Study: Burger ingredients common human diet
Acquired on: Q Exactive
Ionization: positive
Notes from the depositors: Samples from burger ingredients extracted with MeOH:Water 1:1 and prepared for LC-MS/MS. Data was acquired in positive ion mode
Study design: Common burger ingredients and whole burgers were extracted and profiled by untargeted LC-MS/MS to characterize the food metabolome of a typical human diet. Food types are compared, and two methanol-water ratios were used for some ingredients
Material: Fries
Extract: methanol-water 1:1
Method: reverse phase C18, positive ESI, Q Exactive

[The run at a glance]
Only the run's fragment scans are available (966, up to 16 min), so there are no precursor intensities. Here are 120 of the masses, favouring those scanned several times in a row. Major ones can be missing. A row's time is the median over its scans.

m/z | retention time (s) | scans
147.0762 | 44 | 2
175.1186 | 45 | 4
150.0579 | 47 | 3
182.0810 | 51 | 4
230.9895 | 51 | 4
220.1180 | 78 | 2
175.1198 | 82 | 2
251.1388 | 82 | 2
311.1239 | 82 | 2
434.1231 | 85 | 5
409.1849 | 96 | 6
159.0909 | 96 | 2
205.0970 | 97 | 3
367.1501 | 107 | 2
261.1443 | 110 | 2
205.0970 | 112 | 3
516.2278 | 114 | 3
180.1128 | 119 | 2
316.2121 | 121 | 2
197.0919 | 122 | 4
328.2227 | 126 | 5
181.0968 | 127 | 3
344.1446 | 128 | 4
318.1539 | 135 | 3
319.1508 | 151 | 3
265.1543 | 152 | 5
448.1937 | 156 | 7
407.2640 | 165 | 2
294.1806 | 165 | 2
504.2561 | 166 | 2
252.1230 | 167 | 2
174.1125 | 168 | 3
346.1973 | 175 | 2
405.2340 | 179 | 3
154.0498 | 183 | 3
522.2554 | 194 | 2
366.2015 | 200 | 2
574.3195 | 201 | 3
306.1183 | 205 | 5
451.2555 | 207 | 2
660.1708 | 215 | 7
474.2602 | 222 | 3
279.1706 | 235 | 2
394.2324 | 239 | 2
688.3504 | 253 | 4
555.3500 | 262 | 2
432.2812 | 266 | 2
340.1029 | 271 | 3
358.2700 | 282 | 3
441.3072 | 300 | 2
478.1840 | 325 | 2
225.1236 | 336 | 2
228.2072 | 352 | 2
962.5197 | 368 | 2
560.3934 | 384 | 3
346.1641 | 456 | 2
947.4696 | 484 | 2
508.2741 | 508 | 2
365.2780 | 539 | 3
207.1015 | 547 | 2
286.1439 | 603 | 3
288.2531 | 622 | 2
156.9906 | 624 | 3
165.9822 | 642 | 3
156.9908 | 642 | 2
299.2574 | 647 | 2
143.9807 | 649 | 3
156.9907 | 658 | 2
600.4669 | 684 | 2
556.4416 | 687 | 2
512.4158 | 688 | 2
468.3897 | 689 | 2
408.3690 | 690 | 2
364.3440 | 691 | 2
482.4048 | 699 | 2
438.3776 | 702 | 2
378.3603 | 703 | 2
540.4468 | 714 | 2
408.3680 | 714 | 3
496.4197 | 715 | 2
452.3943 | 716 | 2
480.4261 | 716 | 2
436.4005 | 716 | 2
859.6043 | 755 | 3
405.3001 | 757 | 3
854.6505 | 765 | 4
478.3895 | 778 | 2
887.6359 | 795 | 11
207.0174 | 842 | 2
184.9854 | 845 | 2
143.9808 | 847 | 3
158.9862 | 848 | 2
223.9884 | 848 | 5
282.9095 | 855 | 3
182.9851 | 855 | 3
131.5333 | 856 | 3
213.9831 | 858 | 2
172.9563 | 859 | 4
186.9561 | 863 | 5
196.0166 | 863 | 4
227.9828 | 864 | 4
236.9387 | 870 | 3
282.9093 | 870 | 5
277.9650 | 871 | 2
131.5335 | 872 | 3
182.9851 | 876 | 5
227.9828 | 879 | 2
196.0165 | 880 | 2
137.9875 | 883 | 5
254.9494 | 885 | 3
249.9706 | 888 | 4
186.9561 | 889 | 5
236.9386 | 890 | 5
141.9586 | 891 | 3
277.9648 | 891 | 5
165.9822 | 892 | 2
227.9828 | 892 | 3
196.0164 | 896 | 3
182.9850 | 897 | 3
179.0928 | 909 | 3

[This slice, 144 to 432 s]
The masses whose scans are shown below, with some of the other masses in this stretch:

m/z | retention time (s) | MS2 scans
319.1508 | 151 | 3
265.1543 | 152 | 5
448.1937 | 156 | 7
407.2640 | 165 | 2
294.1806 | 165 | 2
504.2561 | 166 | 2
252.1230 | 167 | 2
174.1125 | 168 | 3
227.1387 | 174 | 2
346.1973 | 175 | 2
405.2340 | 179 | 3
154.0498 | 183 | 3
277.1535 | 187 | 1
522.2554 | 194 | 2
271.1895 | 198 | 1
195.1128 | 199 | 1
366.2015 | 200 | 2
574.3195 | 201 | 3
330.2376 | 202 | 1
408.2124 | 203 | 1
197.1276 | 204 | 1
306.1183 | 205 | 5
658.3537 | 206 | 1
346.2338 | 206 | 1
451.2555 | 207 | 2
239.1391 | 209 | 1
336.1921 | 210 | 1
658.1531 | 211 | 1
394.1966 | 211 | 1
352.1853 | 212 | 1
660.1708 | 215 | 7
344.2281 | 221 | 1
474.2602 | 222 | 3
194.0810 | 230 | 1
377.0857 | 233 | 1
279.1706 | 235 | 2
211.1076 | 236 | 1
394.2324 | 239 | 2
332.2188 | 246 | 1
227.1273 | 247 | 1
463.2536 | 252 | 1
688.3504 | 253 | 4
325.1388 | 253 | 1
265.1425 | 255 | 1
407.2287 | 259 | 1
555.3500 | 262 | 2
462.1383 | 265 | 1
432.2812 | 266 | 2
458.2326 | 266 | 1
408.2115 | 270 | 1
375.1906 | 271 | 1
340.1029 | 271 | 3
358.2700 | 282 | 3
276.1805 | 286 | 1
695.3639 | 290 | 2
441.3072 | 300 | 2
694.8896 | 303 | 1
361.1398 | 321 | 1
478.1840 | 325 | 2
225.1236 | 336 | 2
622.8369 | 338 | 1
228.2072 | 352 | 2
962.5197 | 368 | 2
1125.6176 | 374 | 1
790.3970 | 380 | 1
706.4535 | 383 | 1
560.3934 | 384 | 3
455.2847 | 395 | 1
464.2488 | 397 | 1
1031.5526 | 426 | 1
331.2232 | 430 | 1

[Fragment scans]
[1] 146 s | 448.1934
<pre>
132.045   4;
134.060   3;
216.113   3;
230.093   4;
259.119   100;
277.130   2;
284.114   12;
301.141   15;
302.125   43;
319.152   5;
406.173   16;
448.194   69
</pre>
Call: Tentatively NC1=NC2NCC(CNc3ccc(C(=O)NC(CCC(=O)O)C(=O)O)cc3)NC2C(=O)N1 (C19H25N7O6, [M+H]+). (p = 0.60).
Peak formulas, by exact mass: 448.194: precursor; 406.173: C18H24N5O6+; 319.152: C14H19N6O3+; 302.125: C14H16N5O3+; 132.045: C8H6NO+
Possible structures for C19H25N7O6 [M+H]+ (probability): NC1=NC2NCC(CNc3ccc(C(=O)NC(CCC(=O)O)C(=O)O)cc3)NC2C(=O)N1 0.60; not listed 0.40

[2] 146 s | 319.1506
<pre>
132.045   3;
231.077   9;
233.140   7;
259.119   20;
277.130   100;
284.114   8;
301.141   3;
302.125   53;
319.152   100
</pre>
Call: Tentative composition C14H19N6O3+. (p = 0.77).
Peak formulas, by exact mass: 319.152: precursor; 302.125: C14H16N5O3+; 284.114: C14H14N5O2+; 277.130: C13H17N4O3+; 259.119: C13H15N4O2+; 233.140: C12H17N4O+; 231.077: C12H11N2O3+

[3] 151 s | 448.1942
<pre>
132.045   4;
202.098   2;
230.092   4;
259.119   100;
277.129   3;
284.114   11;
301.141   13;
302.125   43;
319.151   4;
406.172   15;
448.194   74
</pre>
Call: Tentatively NC1=NC2NCC(CNc3ccc(C(=O)NC(CCC(=O)O)C(=O)O)cc3)NC2C(=O)N1 (C19H25N7O6, [M+H]+). (p = 0.60). Class: Carboxylic acids and derivatives.
Peak formulas, by exact mass: 448.194: precursor; 406.172: C18H24N5O6+; 319.151: C14H19N6O3+; 302.125: C14H16N5O3+; 230.092: C12H12N3O2+
Possible structures for C19H25N7O6 [M+H]+ (probability): NC1=NC2NCC(CNc3ccc(C(=O)NC(CCC(=O)O)C(=O)O)cc3)NC2C(=O)N1 0.60; not listed 0.40

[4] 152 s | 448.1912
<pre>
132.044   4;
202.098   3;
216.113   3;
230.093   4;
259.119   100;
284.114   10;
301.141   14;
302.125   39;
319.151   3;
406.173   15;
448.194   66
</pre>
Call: Tentatively NC1=NC2NCC(CNc3ccc(C(=O)NC(CCC(=O)O)C(=O)O)cc3)NC2C(=O)N1 (C19H25N7O6, [M+H]+). (p = 0.60).
Peak formulas, by exact mass: 448.194: precursor; 406.173: C18H24N5O6+; 302.125: C14H16N5O3+; 230.093: C12H12N3O2+
Possible structures for C19H25N7O6 [M+H]+ (probability): NC1=NC2NCC(CNc3ccc(C(=O)NC(CCC(=O)O)C(=O)O)cc3)NC2C(=O)N1 0.60; not listed 0.40

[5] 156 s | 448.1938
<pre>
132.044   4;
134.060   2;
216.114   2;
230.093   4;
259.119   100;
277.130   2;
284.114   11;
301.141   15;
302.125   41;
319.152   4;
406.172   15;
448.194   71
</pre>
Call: Tentatively NC1=NC2NCC(CNc3ccc(C(=O)NC(CCC(=O)O)C(=O)O)cc3)NC2C(=O)N1 (C19H25N7O6, [M+H]+). (p = 0.60). Class: Carboxylic acids and derivatives.
Peak formulas, by exact mass: 448.194: precursor; 406.172: C18H24N5O6+; 302.125: C14H16N5O3+
Possible structures for C19H25N7O6 [M+H]+ (probability): NC1=NC2NCC(CNc3ccc(C(=O)NC(CCC(=O)O)C(=O)O)cc3)NC2C(=O)N1 0.60; not listed 0.40

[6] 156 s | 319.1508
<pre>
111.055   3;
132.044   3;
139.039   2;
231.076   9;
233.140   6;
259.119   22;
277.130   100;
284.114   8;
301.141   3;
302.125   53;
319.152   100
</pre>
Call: Tentative composition C14H19N6O3+. (p = 0.77).
Peak formulas, by exact mass: 319.152: precursor; 302.125: C14H16N5O3+; 284.114: C14H14N5O2+; 277.130: C13H17N4O3+; 259.119: C13H15N4O2+; 233.140: C12H17N4O+; 231.076: C12H11N2O3+

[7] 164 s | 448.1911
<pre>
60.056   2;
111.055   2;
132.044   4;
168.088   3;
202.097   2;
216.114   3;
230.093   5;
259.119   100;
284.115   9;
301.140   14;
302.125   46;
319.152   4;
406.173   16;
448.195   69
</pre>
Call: Tentatively NC1=NC2NCC(CNc3ccc(C(=O)NC(CCC(=O)O)C(=O)O)cc3)NC2C(=O)N1 (C19H25N7O6, [M+H]+). (p = 0.60). Class: Carboxylic acids and derivatives.
Peak formulas, by exact mass: 448.195: precursor; 406.173: C18H24N5O6+; 319.152: C14H19N6O3+; 302.125: C14H16N5O3+; 230.093: C12H12N3O2+
Possible structures for C19H25N7O6 [M+H]+ (probability): NC1=NC2NCC(CNc3ccc(C(=O)NC(CCC(=O)O)C(=O)O)cc3)NC2C(=O)N1 0.60; not listed 0.40

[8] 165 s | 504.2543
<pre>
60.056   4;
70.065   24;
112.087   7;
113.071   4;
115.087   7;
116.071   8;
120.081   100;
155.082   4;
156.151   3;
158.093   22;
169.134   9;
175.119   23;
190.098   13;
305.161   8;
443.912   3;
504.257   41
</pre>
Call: Small ions: 120.081 C8H10N+, 116.071 C5H10NO2+, 115.087 C5H11N2O+, 70.065 C4H8N+. No formula scored well. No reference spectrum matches.

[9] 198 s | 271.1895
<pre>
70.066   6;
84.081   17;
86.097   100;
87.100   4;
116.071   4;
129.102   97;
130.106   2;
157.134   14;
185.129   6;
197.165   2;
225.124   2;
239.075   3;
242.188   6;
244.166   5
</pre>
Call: Small ions: 86.097 C5H12N+, 84.081 C5H10N+, 70.066 C4H8N+. No formula scored well. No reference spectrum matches.

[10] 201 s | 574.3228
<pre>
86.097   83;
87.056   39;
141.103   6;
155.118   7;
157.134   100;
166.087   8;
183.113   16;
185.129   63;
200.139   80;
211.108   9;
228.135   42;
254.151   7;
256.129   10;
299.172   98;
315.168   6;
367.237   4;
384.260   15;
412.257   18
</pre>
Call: Small ions: 141.103 C7H13N2O+, 87.056 C3H7N2O+, 86.097 C5H12N+. No formula scored well. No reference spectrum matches.

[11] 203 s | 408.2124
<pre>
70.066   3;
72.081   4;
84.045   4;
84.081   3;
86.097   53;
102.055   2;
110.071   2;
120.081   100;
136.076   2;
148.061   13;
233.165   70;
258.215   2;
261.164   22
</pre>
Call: C20H30N3O6+; most likely C20H29N3O6 as [M+H]+. No structure assigned. (p = 0.99). Class: Polypeptides.
Peak formulas, by exact mass: 233.165: C14H21N2O+; 148.061: C5H10NO4+; 120.081: C8H10N+; 86.097: C5H12N+; 84.045: C4H6NO+; 72.081: C4H10N+
Possible structures for C20H29N3O6 [M+H]+ (probability): Leu-Phe-Glu, CC(C)CC(N)C(=O)NC(Cc1ccccc1)C(=O)NC(CCC(=O)O)C(=O)O 0.28; Ile-Phe-Glu, CCC(C)C(N)C(=O)NC(Cc1ccccc1)C(=O)NC(CCC(=O)O)C(=O)O 0.17; not listed 0.55

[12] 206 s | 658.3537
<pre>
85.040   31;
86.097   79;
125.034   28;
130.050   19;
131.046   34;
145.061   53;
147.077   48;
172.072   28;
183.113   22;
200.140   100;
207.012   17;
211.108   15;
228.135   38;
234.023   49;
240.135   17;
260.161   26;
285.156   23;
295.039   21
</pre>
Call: Small ions: 145.061 C5H9N2O3+, 130.050 C5H8NO3+, 125.034 C5H5N2O2+, 86.097 C5H12N+, 85.040 C3H5N2O+. No formula scored well. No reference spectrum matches.

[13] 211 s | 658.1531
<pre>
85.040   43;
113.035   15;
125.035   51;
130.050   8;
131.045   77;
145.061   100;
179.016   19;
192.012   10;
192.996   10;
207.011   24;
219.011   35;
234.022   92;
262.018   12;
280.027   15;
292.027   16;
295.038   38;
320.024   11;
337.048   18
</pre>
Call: Tentative composition C26H32N3O15S+. (p = 0.59).
Peak formulas, by exact mass: 192.996: C9H5O3S+; 192.012: C9H6NO2S+; 179.016: C9H7O2S+; 145.061: C5H9N2O3+; 131.045: C4H7N2O3+; 130.050: C5H8NO3+; 125.035: C5H5N2O2+; 113.035: C4H5N2O2+; 85.040: C3H5N2O+

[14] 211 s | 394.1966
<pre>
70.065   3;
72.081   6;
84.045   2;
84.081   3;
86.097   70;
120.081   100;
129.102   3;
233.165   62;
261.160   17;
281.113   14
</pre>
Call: [M+H]+ of C19H27N3O6; a weak lead is Leu-Phe-Asp, CC(C)CC(N)C(=O)NC(Cc1ccccc1)C(=O)NC(CC(=O)O)C(=O)O or something close to it. (p = 0.53). Class: Carboxylic acids and derivatives.
Peak formulas, by exact mass: 281.113: C13H17N2O5+; 261.160: C15H21N2O2+; 233.165: C14H21N2O+; 120.081: C8H10N+; 86.097: C5H12N+; 72.081: C4H10N+

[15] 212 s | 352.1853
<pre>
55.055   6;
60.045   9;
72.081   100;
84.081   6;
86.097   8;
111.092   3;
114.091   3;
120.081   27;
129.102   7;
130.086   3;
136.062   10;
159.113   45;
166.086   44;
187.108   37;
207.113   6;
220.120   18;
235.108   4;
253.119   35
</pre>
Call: [M+H]+ of C17H25N3O5; probably Val-Ser-Phe, CC(C)C(N)C(=O)NC(CO)C(=O)NC(Cc1ccccc1)C(=O)O or a near isomer. (p = 0.73). Class: Polypeptides.
Peak formulas, by exact mass: 253.119: C12H17N2O4+; 235.108: C12H15N2O3+; 220.120: C9H18NO5+; 207.113: C11H15N2O2+; 187.108: C8H15N2O3+; 166.086: C9H12NO2+; 159.113: C7H15N2O2+; 129.102: C6H13N2O+; 120.081: C8H10N+; 86.097: C5H12N+; 84.081: C5H10N+; 72.081: C4H10N+; 60.045: C2H6NO+; 55.055: C4H7+

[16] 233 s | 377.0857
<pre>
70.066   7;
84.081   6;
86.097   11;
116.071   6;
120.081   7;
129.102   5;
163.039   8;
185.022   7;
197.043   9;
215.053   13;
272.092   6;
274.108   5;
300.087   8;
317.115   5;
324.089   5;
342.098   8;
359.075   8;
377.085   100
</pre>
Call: Precursor loses H2O to 359.075. Small ions: 120.081 C8H10N+, 116.071 C5H10NO2+, 86.097 C5H12N+, 84.081 C5H10N+, 70.066 C4H8N+. Formula candidates: C17H14N4NaO5+ 0.11. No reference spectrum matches.

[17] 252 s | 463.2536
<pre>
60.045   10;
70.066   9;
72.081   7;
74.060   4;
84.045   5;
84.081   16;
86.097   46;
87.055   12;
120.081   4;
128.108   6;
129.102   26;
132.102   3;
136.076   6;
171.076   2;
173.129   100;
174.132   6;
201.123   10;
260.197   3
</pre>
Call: Small ions: 87.055 C3H7N2O+, 86.097 C5H12N+, 84.081 C5H10N+, 84.045 C4H6NO+, 72.081 C4H10N+, 70.066 C4H8N+, 60.045 C2H6NO+. No formula scored well. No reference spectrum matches.

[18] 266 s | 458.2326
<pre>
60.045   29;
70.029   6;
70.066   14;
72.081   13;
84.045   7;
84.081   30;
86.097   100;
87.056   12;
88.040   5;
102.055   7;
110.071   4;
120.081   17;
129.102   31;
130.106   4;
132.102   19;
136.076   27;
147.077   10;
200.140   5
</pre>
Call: Small ions: 120.081 C8H10N+, 102.055 C4H8NO2+, 87.056 C3H7N2O+, 86.097 C5H12N+, 84.081 C5H10N+, 84.045 C4H6NO+, 72.081 C4H10N+, 70.066 C4H8N+, 70.029 C3H4NO+, 60.045 C2H6NO+. No formula scored well. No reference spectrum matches.

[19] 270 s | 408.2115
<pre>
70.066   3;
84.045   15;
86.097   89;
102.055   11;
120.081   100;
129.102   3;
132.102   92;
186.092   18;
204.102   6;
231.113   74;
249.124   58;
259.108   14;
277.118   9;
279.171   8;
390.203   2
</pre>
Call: [M+H]+ of C20H29N3O6; a weak lead is Glu-Phe-Ile, CCC(C)C(NC(=O)C(Cc1ccccc1)NC(=O)C(N)CCC(=O)O)C(=O)O or something close to it. (p = 0.52). Class: Polypeptides.
Peak formulas, by exact mass: 279.171: C15H23N2O3+; 277.118: C14H17N2O4+; 259.108: C14H15N2O3+; 249.124: C13H17N2O3+; 231.113: C13H15N2O2+; 204.102: C12H14NO2+; 186.092: C12H12NO+; 132.102: C6H14NO2+; 120.081: C8H10N+; 102.055: C4H8NO2+; 86.097: C5H12N+; 84.045: C4H6NO+
Possible structures for C20H29N3O6 [M+H]+ (probability): Glu-Phe-Ile, CCC(C)C(NC(=O)C(Cc1ccccc1)NC(=O)C(N)CCC(=O)O)C(=O)O 0.08; Glu-Phe-Leu, CC(C)CC(NC(=O)C(Cc1ccccc1)NC(=O)C(N)CCC(=O)O)C(=O)O 0.07; not listed 0.85

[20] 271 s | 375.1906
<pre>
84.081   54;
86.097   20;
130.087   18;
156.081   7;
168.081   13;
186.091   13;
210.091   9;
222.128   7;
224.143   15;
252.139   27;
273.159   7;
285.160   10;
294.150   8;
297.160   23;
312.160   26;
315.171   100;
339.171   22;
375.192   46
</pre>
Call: C20H27N2O5+; most likely C20H26N2O5 as [M+H]+. No structure assigned. (p = 0.89).
Peak formulas, by exact mass: 375.192: precursor; 339.171: C20H23N2O3+; 315.171: C18H23N2O3+; 312.160: C19H22NO3+; 297.160: C18H21N2O2+; 294.150: C19H20NO2+; 285.160: C17H21N2O2+; 273.159: C16H21N2O2+; 252.139: C17H18NO+; 224.143: C16H18N+; 222.128: C16H16N+; 210.091: C14H12NO+; 186.091: C12H12NO+; 168.081: C12H10N+; 156.081: C11H10N+; 130.087: C6H12NO2+; 86.097: C5H12N+; 84.081: C5H10N+

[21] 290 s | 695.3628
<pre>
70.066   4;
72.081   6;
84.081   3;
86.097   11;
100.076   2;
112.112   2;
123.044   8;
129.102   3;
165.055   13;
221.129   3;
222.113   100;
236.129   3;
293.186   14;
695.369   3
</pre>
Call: [M+H]+ of C37H50N4O9; a weak lead is NCCCN(CCCCN(CCCNC(=O)CCc1ccc(O)c(O)c1)C(=O)CCc1ccc(O)c(O)c1)C(=O)CCc1ccc(O)c(O)c1 or something close to it. (p = 0.52).
Peak formulas, by exact mass: 695.369: precursor; 293.186: C16H25N2O3+; 222.113: C12H16NO3+; 165.055: C9H9O3+; 123.044: C7H7O2+; 86.097: C5H12N+; 72.081: C4H10N+; 70.066: C4H8N+
Possible structures for C37H50N4O9 [M+H]+ (probability): NCCCN(CCCCN(CCCNC(=O)CCc1ccc(O)c(O)c1)C(=O)CCc1ccc(O)c(O)c1)C(=O)CCc1ccc(O)c(O)c1 0.21; O=C(CCc1ccc(O)c(O)c1)NCCCNCCCCN(CCCNC(=O)CCc1ccc(O)c(O)c1)C(=O)CCc1ccc(O)c(O)c1 (in silico) 0.12; NCCCNCCCCNCCC(C(=O)CCc1ccc(O)c(O)c1)N(C(=O)CCc1ccc(O)c(O)c1)C(=O)CCc1ccc(O)c(O)c1 0.04; not listed 0.63

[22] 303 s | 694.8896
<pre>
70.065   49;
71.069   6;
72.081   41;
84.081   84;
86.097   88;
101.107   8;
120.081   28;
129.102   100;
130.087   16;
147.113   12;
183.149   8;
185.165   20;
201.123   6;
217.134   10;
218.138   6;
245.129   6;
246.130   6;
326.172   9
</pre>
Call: Small ions: 147.113 C6H15N2O2+, 120.081 C8H10N+, 101.107 C5H13N2+, 86.097 C5H12N+, 84.081 C5H10N+, 72.081 C4H10N+, 70.065 C4H8N+. No formula scored well. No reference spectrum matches.

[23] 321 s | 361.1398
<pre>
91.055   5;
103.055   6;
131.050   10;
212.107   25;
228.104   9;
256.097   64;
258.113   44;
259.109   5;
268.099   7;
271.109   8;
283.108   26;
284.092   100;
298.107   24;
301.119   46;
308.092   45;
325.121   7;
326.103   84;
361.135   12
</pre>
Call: Precursor loses H2O + NH3 to 326.103, C2H4O2 to 301.119. Formula candidates: C18H21N2O6+ 0.80. Top candidate: [M+H]+ of C18H20N2O6. Under C18H21N2O6+: assigned product ions: 326.103 C18H16NO5+, 325.121 C18H17N2O4+, 308.092 C18H14NO4+, 301.119 C16H17N2O4+, 298.107 C17H16NO4+, 284.092 C16H14NO4+, 283.108 C16H15N2O3+, 271.109 C15H15N2O3+, 268.099 C16H14NO3+, 259.109 C14H15N2O3+, 258.113 C15H16NO3+, 256.097 C15H14NO3+, 228.104 C14H14NO2+, 212.107 C14H14NO+, 131.050 C9H7O+, 103.055 C8H7+, 91.055 C7H7+. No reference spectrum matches.

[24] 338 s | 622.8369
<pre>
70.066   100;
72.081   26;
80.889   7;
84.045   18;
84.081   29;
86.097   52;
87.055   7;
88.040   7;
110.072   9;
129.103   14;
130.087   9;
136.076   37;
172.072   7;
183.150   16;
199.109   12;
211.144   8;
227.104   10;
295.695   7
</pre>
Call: Small ions: 88.040 C3H6NO2+, 87.055 C3H7N2O+, 86.097 C5H12N+, 84.081 C5H10N+, 84.045 C4H6NO+, 72.081 C4H10N+, 70.066 C4H8N+. No formula scored well. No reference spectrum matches.

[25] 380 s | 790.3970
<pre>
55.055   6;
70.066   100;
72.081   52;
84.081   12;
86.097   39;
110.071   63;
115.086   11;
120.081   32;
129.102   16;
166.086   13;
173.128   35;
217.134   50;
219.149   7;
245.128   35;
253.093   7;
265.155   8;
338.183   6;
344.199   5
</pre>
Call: Small ions: 120.081 C8H10N+, 115.086 C5H11N2O+, 86.097 C5H12N+, 84.081 C5H10N+, 72.081 C4H10N+, 70.066 C4H8N+, 55.055 C4H7+. No formula scored well. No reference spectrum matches.

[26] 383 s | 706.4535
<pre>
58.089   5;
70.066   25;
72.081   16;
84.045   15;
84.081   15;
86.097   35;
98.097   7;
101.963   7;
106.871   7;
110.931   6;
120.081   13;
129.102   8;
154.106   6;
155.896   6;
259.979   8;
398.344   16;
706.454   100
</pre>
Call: Small ions: 120.081 C8H10N+, 98.097 C6H12N+, 86.097 C5H12N+, 84.081 C5H10N+, 84.045 C4H6NO+, 72.081 C4H10N+, 70.066 C4H8N+. No formula scored well. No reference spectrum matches.

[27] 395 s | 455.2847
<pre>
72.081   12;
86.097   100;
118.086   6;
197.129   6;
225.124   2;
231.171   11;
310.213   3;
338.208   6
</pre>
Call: C22H39N4O6+; most likely C22H38N4O6 as [M+H]+. No structure assigned. (p = 0.84).
Peak formulas, by exact mass: 338.208: C17H28N3O4+; 231.171: C11H23N2O3+; 197.129: C10H17N2O2+; 118.086: C5H12NO2+; 86.097: C5H12N+; 72.081: C4H10N+

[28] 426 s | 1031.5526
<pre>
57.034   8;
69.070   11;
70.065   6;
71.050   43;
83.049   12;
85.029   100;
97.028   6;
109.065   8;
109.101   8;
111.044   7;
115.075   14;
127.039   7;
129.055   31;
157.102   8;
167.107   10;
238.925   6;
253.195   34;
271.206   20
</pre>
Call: Small ions: 157.102 C12H13+, 109.101 C8H13+, 85.029 C4H5O2+, 70.065 C4H8N+, 69.070 C5H9+, 57.034 C3H5O+. No formula scored well. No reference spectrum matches.

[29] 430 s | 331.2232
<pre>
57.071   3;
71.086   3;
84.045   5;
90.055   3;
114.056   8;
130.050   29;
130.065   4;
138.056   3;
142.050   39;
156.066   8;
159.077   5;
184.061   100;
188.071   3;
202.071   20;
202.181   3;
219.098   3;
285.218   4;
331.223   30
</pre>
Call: C16H31N2O5+; most likely C16H30N2O5 as [M+H]+. No structure assigned.

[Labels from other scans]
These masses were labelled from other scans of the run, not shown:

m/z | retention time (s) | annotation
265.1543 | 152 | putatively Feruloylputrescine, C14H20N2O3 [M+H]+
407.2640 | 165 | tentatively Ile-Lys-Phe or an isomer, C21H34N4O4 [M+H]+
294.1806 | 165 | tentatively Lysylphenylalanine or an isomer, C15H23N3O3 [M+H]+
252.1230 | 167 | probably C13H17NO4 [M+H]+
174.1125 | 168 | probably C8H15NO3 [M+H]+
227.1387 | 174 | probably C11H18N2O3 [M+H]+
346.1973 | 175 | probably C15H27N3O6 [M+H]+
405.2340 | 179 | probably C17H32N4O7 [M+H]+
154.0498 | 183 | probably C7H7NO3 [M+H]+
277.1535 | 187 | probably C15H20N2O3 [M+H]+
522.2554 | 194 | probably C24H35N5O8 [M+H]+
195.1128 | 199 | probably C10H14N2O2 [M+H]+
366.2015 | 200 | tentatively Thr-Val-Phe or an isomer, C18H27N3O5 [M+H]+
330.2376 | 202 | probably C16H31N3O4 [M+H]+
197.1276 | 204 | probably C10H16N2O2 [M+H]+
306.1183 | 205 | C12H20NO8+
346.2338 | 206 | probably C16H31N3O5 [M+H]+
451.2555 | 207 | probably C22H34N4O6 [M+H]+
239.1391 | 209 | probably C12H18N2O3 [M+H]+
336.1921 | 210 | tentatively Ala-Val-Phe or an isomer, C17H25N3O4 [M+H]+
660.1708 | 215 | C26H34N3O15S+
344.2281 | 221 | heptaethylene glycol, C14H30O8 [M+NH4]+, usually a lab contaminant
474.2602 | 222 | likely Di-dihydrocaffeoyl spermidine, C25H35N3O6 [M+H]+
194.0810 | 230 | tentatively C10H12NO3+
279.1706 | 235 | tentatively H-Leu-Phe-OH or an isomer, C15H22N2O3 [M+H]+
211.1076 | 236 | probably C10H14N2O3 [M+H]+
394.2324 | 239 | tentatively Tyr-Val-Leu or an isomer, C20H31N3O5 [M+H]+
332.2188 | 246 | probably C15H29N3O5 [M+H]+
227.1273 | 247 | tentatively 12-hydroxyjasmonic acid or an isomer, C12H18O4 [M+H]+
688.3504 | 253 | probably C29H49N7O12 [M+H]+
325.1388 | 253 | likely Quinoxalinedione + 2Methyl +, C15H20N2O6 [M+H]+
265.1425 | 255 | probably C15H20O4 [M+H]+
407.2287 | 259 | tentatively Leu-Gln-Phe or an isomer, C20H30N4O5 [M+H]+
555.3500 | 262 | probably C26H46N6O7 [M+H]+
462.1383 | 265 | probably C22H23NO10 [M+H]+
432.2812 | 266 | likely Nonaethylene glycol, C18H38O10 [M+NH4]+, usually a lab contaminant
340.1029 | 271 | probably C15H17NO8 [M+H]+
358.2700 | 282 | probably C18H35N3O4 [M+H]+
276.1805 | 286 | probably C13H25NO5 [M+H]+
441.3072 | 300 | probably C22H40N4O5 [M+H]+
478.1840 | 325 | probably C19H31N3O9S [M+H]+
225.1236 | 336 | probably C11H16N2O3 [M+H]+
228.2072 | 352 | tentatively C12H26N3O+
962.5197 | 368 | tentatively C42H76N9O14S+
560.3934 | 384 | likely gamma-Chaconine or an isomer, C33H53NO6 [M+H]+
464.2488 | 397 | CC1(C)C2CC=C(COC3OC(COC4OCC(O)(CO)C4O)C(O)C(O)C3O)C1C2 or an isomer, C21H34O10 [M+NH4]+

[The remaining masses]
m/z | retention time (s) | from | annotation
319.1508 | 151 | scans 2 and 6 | tentatively C14H19N6O3+
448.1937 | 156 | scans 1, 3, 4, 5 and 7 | tentatively NC1=NC2NCC(CNc3ccc(C(=O)NC(CCC(=O)O)C(=O)O)cc3)NC2C(=O)N1, C19H25N7O6 [M+H]+
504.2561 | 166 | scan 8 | unassigned
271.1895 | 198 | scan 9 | unassigned
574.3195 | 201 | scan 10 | unassigned
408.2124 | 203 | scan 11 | probably C20H29N3O6 [M+H]+
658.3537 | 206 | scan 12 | unassigned
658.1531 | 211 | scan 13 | tentatively C26H32N3O15S+
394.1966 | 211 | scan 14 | tentatively Leu-Phe-Asp or an isomer, C19H27N3O6 [M+H]+
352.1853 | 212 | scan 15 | likely Val-Ser-Phe or an isomer, C17H25N3O5 [M+H]+
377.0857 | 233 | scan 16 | unassigned
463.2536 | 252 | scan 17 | unassigned
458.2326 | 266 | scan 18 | unassigned
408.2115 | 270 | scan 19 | tentatively Glu-Phe-Ile or an isomer, C20H29N3O6 [M+H]+
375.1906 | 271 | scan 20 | probably C20H26N2O5 [M+H]+
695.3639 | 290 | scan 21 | tentatively NCCCN(CCCCN(CCCNC(=O)CCc1ccc(O)c(O)c1)C(=O)CCc1ccc(O)c(O)c1)C(=O)CCc1ccc(O)c(O)c1 or an isomer, C37H50N4O9 [M+H]+
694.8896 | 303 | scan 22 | unassigned
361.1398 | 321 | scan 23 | unassigned
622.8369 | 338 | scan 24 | unassigned
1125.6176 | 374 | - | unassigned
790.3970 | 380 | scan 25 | unassigned
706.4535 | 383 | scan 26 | unassigned
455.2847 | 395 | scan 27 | probably C22H38N4O6 [M+H]+
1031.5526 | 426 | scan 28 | unassigned
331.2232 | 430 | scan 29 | probably C16H30N2O5 [M+H]+